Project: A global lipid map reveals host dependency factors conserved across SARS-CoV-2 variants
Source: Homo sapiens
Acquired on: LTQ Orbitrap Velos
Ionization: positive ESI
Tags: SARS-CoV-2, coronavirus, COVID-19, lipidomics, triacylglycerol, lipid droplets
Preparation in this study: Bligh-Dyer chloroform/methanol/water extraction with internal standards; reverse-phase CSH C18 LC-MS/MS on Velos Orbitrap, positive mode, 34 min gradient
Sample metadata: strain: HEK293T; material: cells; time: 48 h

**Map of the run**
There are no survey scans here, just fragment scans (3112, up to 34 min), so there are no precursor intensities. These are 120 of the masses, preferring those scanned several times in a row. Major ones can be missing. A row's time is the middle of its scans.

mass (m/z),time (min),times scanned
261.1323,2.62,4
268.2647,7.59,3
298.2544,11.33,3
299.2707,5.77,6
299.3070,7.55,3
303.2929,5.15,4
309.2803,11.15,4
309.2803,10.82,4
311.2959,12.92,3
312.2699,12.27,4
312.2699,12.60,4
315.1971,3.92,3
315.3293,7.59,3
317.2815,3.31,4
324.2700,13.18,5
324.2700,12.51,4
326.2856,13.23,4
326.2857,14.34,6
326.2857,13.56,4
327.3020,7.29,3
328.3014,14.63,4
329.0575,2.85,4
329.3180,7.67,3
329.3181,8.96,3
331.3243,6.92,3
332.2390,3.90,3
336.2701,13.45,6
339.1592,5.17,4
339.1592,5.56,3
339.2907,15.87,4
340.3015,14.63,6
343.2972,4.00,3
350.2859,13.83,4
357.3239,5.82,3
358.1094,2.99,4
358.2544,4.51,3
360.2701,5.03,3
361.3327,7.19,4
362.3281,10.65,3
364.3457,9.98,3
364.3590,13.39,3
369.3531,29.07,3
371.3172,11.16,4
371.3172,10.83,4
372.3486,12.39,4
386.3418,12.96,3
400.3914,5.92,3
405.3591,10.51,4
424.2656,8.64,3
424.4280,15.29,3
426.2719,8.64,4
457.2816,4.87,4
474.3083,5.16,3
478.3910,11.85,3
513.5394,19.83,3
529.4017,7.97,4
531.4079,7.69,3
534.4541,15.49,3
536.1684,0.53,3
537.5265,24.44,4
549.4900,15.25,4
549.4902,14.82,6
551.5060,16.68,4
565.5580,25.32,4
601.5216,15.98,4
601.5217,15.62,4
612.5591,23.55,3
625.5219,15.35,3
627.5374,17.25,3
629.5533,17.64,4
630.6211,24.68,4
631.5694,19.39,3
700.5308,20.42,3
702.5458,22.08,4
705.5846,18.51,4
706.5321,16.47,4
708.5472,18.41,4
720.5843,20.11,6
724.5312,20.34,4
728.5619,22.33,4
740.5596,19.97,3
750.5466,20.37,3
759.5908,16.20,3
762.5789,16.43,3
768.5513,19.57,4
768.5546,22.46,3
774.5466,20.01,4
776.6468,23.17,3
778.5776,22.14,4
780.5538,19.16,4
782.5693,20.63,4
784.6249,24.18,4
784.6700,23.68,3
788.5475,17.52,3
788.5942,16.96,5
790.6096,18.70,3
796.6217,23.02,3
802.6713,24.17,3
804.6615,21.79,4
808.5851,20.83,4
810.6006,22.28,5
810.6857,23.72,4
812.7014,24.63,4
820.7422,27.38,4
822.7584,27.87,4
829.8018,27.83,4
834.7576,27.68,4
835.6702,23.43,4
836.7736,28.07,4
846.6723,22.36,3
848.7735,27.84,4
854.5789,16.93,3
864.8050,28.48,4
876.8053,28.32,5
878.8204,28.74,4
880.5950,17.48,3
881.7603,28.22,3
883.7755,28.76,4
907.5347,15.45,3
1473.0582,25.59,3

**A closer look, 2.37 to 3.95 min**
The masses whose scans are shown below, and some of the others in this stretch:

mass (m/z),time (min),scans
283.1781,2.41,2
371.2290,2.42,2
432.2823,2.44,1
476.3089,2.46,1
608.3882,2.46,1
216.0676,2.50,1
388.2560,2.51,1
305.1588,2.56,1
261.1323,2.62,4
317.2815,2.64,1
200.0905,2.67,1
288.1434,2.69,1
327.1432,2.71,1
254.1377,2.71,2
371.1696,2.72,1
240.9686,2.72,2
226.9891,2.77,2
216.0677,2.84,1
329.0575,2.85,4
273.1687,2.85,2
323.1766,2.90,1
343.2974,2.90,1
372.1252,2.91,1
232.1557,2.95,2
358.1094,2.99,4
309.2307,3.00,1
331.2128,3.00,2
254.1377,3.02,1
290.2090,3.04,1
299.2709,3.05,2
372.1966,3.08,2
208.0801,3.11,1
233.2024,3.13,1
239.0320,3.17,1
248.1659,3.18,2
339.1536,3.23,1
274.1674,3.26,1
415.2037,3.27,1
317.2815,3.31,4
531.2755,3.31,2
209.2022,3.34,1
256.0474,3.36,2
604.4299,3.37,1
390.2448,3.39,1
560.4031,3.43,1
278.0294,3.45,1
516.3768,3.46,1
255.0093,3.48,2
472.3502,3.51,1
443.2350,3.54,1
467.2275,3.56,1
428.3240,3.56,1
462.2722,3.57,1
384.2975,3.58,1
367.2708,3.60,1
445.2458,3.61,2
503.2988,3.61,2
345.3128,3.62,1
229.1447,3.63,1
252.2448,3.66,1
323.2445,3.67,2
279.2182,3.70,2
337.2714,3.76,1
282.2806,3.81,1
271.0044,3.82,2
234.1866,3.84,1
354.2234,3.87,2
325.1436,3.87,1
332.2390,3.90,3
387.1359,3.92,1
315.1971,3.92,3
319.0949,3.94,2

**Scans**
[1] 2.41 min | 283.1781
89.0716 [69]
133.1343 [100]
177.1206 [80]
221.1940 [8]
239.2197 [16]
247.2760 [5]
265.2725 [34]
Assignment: Fragments with one fitting formula: 133.1343 C6H17N2O+, 89.0716 C3H9N2O+. Formula: undetermined. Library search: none.

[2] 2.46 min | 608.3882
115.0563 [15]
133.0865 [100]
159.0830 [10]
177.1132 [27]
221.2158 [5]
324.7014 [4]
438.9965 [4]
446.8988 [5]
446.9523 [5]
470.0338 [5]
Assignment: [M+NH4]+ of C26H54O14, probably HO-PEG13-OH, OCCOCCOCCOCCOCCOCCOCCOCCOCCOCCOCCOCCOCCO. Likely class: Organooxygen compounds. This scan alone may not settle the call.
Possible structures for C26H54O14 [M+NH4]+ (probability): 73% HO-PEG13-OH, OCCOCCOCCOCCOCCOCCOCCOCCOCCOCCOCCOCCOCCO | 27% something else
Assigned peaks: 133.0865 C6H13O3+ (*CCOCCOCCO) | 177.1132 C8H17O4+ (*CCOCCOCCOCCO)

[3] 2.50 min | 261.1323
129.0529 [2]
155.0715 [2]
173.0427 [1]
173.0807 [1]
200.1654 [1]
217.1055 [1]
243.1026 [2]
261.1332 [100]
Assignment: Composition C10H22NaO6+; not identified further. Likely class: Organooxygen compounds. Another ion of the same compound would help confirm this.
Assigned peaks: 129.0529 C4H10NaO3+ (loss of C6H12O3) | 155.0715 C8H11O3+ | 173.0427 C5H10NaO5+ (loss of C5H12O) | 173.0807 C8H13O4+ | 217.1055 C8H18NaO5+ (loss of C2H4O) | 261.1332 C10H22NaO6+ precursor

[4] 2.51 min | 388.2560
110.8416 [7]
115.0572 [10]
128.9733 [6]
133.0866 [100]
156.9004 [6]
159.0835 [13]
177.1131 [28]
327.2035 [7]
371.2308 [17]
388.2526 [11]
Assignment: [M+NH4]+ of C16H34O9, probably Octaethylene glycol, OCCOCCOCCOCCOCCOCCOCCOCCO. This scan alone may not settle the call.
Possible structures for C16H34O9 [M+NH4]+ (probability): 72% Octaethylene glycol, OCCOCCOCCOCCOCCOCCOCCOCCO | 28% something else
Assigned peaks: 133.0866 C6H13O3+ (*CCOCCOCCO) | 177.1131 C8H17O4+ (*CCOCCOCCOCCO) | 327.2035 C14H31O8+ (*OCCOCCOCCOCCOCCOCCOCCO) | 371.2308 C16H35O9+ (loss of NH3) | 388.2526 C16H38NO9+ precursor

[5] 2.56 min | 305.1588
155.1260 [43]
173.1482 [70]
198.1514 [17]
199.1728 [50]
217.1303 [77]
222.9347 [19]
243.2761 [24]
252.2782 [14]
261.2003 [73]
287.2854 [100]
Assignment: Ion formula probably C12H26NaO7+. Another ion of the same compound would help confirm this. Much of the strong signal is not assigned to this ion.

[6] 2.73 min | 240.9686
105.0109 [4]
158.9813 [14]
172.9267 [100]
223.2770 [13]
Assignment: Probably not a sample metabolite as such: salt cluster ion, C4H5O6Na4+. This scan alone may not settle the call.

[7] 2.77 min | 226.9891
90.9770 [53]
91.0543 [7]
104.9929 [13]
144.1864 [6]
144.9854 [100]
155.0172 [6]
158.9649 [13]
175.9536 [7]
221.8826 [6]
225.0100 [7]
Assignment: Reads as inorganic or metal-containing ion.

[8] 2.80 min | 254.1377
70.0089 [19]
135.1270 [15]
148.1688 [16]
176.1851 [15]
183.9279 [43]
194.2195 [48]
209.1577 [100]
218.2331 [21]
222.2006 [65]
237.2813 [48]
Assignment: Ion formula probably C11H21NNaO4+. Another ion of the same compound would help confirm this. Much of the strong signal is not assigned to this ion.

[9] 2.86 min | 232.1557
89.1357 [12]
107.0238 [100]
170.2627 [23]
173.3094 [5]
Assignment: Ion formula probably C11H22NO4+. Much of the strong signal is not assigned to this ion.

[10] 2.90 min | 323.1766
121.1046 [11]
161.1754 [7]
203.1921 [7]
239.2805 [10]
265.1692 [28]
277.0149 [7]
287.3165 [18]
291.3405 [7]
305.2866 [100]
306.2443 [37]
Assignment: Ion formula probably C20H23N2O2+. This scan alone may not settle the call. Much of the strong signal is not assigned to this ion.

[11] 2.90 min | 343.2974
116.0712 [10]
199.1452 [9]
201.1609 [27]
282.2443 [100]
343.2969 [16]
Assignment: Ion formula probably C19H39N2O3+.
Assigned peaks: 116.0712 C5H10NO2+ | 199.1452 C10H19N2O2+ (loss of C9H20O) | 201.1609 C10H21N2O2+ (loss of C9H18O) | 282.2443 C17H32NO2+ (loss of C2H7NO) | 343.2969 C19H39N2O3+ precursor

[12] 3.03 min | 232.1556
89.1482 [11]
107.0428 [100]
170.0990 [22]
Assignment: Ion formula probably C11H22NO4+. This scan alone may not settle the call. Much of the strong signal is not assigned to this ion.

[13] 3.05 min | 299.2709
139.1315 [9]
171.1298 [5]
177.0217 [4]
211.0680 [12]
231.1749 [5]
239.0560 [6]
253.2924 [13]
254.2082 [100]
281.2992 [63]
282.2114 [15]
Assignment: Ion formula probably C17H35N2O2+. This scan alone may not settle the call. Much of the strong signal is not assigned to this ion.

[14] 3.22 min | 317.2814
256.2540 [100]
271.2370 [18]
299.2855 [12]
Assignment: Composition C17H37N2O3+; not identified further. This scan alone may not settle the call. Much of the strong signal is not assigned to this ion.

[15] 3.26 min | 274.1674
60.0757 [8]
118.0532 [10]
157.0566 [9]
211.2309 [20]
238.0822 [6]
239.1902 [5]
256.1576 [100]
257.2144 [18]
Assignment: Losses from the precursor: H2O to 256.1576. Formula: undetermined. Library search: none.

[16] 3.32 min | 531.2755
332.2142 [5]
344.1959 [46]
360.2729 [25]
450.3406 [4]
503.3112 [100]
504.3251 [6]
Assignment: Composition C30H31N10+; not identified further. This scan alone may not settle the call. Much of the strong signal is not assigned to this ion.

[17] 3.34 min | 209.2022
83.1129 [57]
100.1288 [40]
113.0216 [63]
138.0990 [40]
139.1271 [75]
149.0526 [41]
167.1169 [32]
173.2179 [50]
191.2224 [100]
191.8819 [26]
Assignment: Ion formula probably C13H25N2+. This scan alone may not settle the call. Much of the strong signal is not assigned to this ion.

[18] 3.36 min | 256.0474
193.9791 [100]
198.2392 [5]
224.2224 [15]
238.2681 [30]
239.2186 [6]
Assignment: Composition C11H14NO2S2+; not identified further. This scan alone may not settle the call. Much of the strong signal is not assigned to this ion.

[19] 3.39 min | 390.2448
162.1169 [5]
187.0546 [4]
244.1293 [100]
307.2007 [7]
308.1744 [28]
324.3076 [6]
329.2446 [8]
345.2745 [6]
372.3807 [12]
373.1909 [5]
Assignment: Ion formula probably C26H32NO2+. This scan alone may not settle the call. Much of the strong signal is not assigned to this ion.

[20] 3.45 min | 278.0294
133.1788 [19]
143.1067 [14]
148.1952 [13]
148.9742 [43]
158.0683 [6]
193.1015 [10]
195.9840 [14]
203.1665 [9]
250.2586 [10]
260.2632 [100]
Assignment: Composition C11H13NNaO2S2+; not identified further. Another ion of the same compound would help confirm this. Much of the strong signal is not assigned to this ion.

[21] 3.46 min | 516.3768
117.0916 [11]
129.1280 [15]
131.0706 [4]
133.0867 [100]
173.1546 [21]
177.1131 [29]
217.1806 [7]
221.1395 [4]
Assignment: Tentatively CCCCCCOCCOCCOCCOCCOCCOCCOCCOCCOCCO (C24H50O10, [M+NH4]+). Likely class: Organooxygen compounds.
Possible structures for C24H50O10 [M+NH4]+ (probability): 62% CCCCCCOCCOCCOCCOCCOCCOCCOCCOCCOCCO | 3% CCC(C)CCOCCOCCOCCOCCOCCOCCOCCOCCOCCO (in silico) | 35% something else
Assigned peaks: 117.0916 C6H13O2+ | 129.1280 C8H17O+ | 131.0706 C6H11O3+ | 133.0867 C6H13O3+ | 173.1546 C10H21O2+ | 177.1131 C8H17O4+ | 217.1806 C12H25O3+ | 221.1395 C10H21O5+

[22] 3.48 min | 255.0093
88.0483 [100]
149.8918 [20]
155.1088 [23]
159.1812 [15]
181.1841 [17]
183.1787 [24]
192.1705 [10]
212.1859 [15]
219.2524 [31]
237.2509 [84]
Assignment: Ion formula probably C10H11N2S3+. This scan alone may not settle the call. Much of the strong signal is not assigned to this ion.

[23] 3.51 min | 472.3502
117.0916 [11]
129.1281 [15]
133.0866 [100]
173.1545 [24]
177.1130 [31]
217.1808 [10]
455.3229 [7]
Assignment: Tentatively CCCCCCOCCOCCOCCOCCOCCOCCOCCOCCO (C22H46O9, [M+NH4]+). Likely class: Organooxygen compounds.
Possible structures for C22H46O9 [M+NH4]+ (probability): 65% CCCCCCOCCOCCOCCOCCOCCOCCOCCOCCO | 8% CCC(C)CCOCCOCCOCCOCCOCCOCCOCCOCCO | 27% something else
Assigned peaks: 117.0916 C6H13O2+ | 129.1281 C8H17O+ | 133.0866 C6H13O3+ | 173.1545 C10H21O2+ | 177.1130 C8H17O4+ | 217.1808 C12H25O3+ | 455.3229 C22H47O9+ (loss of NH3)

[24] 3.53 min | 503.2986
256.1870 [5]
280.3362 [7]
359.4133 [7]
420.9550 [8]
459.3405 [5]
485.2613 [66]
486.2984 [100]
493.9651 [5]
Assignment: Ion formula probably C24H43N2O9+. Another ion of the same compound would help confirm this.

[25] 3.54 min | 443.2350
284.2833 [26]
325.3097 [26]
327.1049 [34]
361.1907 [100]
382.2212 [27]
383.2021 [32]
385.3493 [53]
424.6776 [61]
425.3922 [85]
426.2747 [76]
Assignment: Ion formula probably C28H31N2O3+.

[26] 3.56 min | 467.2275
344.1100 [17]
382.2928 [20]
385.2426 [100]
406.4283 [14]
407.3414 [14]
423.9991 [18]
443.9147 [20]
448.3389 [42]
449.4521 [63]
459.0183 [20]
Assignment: Ion formula probably C22H36NaO9+. Another ion of the same compound would help confirm this. Much of the strong signal is not assigned to this ion.

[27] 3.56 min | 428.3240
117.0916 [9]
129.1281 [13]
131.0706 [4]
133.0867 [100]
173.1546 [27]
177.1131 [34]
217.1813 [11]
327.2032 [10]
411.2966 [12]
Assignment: Tentatively CCCCCCOCCOCCOCCOCCOCCOCCOCCO (C20H42O8, [M+NH4]+). Likely class: Organooxygen compounds.
Possible structures for C20H42O8 [M+NH4]+ (probability): 51% CCCCCCOCCOCCOCCOCCOCCOCCOCCO | 10% CCC(C)CCOCCOCCOCCOCCOCCOCCOCCO | 6% CC(C)(C)CCOCCOCCOCCOCCOCCOCCOCCO | 3% CCCC(C)COCCOCCOCCOCCOCCOCCOCCO | 30% something else
Assigned peaks: 117.0916 C6H13O2+ | 129.1281 C8H17O+ | 131.0706 C6H11O3+ | 133.0867 C6H13O3+ | 173.1546 C10H21O2+ | 177.1131 C8H17O4+ | 217.1813 C12H25O3+ | 327.2032 C14H31O8+ (loss of C6H15N) | 411.2966 C20H43O8+ (loss of NH3)

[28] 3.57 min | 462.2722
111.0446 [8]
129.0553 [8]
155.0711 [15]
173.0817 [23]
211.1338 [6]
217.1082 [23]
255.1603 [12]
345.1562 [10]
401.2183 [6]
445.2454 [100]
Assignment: Likely formula C22H36O9 ([M+NH4]+, ion C22H40NO9+).
Assigned peaks: 111.0446 C6H7O2+ | 129.0553 C6H9O3+ | 155.0711 C8H11O3+ | 173.0817 C8H13O4+ | 211.1338 C12H19O3+ | 217.1082 C10H17O5+ | 255.1603 C14H23O4+ | 345.1562 C16H25O8+ (loss of C6H15NO) | 401.2183 C20H33O8+ (loss of C2H7NO) | 445.2454 C22H37O9+ (loss of NH3)

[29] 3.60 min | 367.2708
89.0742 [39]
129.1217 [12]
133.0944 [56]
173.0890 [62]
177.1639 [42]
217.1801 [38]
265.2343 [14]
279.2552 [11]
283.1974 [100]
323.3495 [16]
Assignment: Composition C18H39O7+; not identified further. This scan alone may not settle the call. Much of the strong signal is not assigned to this ion.

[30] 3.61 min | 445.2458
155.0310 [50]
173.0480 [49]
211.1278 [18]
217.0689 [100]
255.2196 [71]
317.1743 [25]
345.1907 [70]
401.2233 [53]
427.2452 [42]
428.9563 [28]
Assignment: Appears at about the same time as scan 28, and the two masses fit one molecule, C22H36O9, as [M+NH4]+ there and [M+H]+ here. So this ion is probably C22H37O9+.

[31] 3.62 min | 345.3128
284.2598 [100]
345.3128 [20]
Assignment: Ion formula probably C19H41N2O3+.
Possible structures for C19H40N2O3 [M+H]+ (probability): 13% C[N+](C)([O-])CCCNC(=O)CCCCCCCCCCCCCO (in silico) | 87% something else
Assigned peaks: 284.2598 C17H34NO2+ (loss of C2H7NO) | 345.3128 C19H41N2O3+ precursor

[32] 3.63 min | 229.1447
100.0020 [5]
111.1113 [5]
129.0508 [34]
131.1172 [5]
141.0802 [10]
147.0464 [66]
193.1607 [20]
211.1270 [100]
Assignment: Composition C12H21O4+; not identified further. This scan alone may not settle the call. Much of the strong signal is not assigned to this ion.

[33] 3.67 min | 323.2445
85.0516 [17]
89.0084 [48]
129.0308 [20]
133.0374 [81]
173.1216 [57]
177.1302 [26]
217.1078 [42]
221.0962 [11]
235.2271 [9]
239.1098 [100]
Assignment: Composition C16H35O6+; not identified further. This scan alone may not settle the call. Much of the strong signal is not assigned to this ion.

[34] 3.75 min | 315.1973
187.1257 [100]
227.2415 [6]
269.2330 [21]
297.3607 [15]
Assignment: Ion formula probably C20H27O3+. This scan alone may not settle the call. Much of the strong signal is not assigned to this ion.

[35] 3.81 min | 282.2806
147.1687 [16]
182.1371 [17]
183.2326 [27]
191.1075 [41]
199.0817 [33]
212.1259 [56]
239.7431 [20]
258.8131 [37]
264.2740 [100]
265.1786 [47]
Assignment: Ion formula probably C18H36NO+. Much of the strong signal is not assigned to this ion.

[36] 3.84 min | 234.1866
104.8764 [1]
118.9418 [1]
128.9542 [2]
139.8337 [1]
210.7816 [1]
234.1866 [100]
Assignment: Ion formula probably C15H24NO+.

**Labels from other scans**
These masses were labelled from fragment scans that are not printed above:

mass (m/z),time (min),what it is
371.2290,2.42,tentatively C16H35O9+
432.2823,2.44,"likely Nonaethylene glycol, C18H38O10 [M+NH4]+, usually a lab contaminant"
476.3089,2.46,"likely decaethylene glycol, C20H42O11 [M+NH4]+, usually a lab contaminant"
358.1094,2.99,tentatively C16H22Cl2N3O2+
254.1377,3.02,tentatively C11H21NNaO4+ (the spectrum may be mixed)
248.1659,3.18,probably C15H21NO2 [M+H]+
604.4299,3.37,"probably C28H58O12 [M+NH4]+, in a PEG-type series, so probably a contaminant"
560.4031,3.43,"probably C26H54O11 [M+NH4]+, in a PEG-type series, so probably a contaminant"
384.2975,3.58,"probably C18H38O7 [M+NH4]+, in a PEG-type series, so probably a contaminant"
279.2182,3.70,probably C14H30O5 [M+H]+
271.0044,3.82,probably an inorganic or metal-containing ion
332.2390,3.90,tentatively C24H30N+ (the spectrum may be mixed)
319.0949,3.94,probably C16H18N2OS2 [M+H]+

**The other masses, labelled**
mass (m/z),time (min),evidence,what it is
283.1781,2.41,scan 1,unknown
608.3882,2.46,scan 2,"likely HO-PEG13-OH, C26H54O14 [M+NH4]+, usually a lab contaminant"
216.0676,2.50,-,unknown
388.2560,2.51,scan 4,"likely Octaethylene glycol, C16H34O9 [M+NH4]+, usually a lab contaminant"
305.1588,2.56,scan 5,tentatively C12H26NaO7+ (the spectrum may be mixed)
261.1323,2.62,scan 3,probably C10H22NaO6+
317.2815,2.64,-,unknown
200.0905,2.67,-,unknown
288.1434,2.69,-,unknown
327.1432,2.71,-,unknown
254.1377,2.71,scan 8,tentatively C11H21NNaO4+ (the spectrum may be mixed)
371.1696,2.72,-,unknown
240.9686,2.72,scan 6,probably a salt cluster ion
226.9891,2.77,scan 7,probably an inorganic or metal-containing ion
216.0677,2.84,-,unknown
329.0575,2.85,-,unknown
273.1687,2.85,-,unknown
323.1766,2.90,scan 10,tentatively C20H23N2O2+ (the spectrum may be mixed)
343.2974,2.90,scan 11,tentatively C19H39N2O3+
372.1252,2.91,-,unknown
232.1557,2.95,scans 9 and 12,tentatively C11H22NO4+ (the spectrum may be mixed)
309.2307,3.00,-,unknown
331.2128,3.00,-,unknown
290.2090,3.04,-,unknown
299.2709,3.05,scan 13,tentatively C17H35N2O2+ (the spectrum may be mixed)
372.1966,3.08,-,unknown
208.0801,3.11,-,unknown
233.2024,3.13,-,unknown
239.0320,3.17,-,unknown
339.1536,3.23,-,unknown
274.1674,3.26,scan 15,unknown
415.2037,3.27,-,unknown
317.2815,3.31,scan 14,probably C17H37N2O3+ (the spectrum may be mixed)
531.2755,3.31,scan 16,probably C30H31N10+ (the spectrum may be mixed)
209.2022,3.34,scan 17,tentatively C13H25N2+ (the spectrum may be mixed)
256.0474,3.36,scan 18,probably C11H14NO2S2+ (the spectrum may be mixed)
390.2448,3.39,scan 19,tentatively C26H32NO2+ (the spectrum may be mixed)
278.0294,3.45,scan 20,probably C11H13NNaO2S2+ (the spectrum may be mixed)
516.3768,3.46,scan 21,"tentatively CCCCCCOCCOCCOCCOCCOCCOCCOCCOCCOCCO, C24H50O10 [M+NH4]+, usually a lab contaminant"
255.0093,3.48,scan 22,tentatively C10H11N2S3+ (the spectrum may be mixed)
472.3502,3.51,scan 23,"tentatively CCCCCCOCCOCCOCCOCCOCCOCCOCCOCCO, C22H46O9 [M+NH4]+, usually a lab contaminant"
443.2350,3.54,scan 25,tentatively C28H31N2O3+
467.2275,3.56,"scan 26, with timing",probably [M+Na]+ of the molecule that gives 462.2722 (C22H36O9)
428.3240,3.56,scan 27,"tentatively CCCCCCOCCOCCOCCOCCOCCOCCOCCO, C20H42O8 [M+NH4]+, usually a lab contaminant"
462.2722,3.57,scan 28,probably C22H36O9 [M+NH4]+
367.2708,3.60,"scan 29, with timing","probably [M+H]+ of the molecule that gives 384.2975 (C18H38O7), in a PEG-type series, so probably a contaminant"
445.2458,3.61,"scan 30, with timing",probably [M+H]+ of the molecule that gives 462.2722 (C22H36O9)
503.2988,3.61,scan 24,tentatively C24H43N2O9+
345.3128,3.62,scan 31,tentatively C19H41N2O3+
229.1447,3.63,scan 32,probably C12H21O4+ (the spectrum may be mixed)
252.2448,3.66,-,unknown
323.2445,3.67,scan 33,probably C16H35O6+ (the spectrum may be mixed)
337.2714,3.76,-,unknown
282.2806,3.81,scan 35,tentatively C18H36NO+ (the spectrum may be mixed)
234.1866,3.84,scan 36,tentatively C15H24NO+
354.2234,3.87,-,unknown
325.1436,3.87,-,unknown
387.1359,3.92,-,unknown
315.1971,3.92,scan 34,tentatively C20H27O3+ (the spectrum may be mixed)

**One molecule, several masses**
- At 3.57 min, 3 masses probably come from one molecule, C22H36O9: 462.2722 [M+NH4]+, 445.2458 [M+H]+ and 467.2275 [M+Na]+.
- At 3.58 min, 2 masses probably come from one molecule, C18H38O7, in a PEG-type series, so probably a contaminant: 384.2975 [M+NH4]+ and 367.2708 [M+H]+.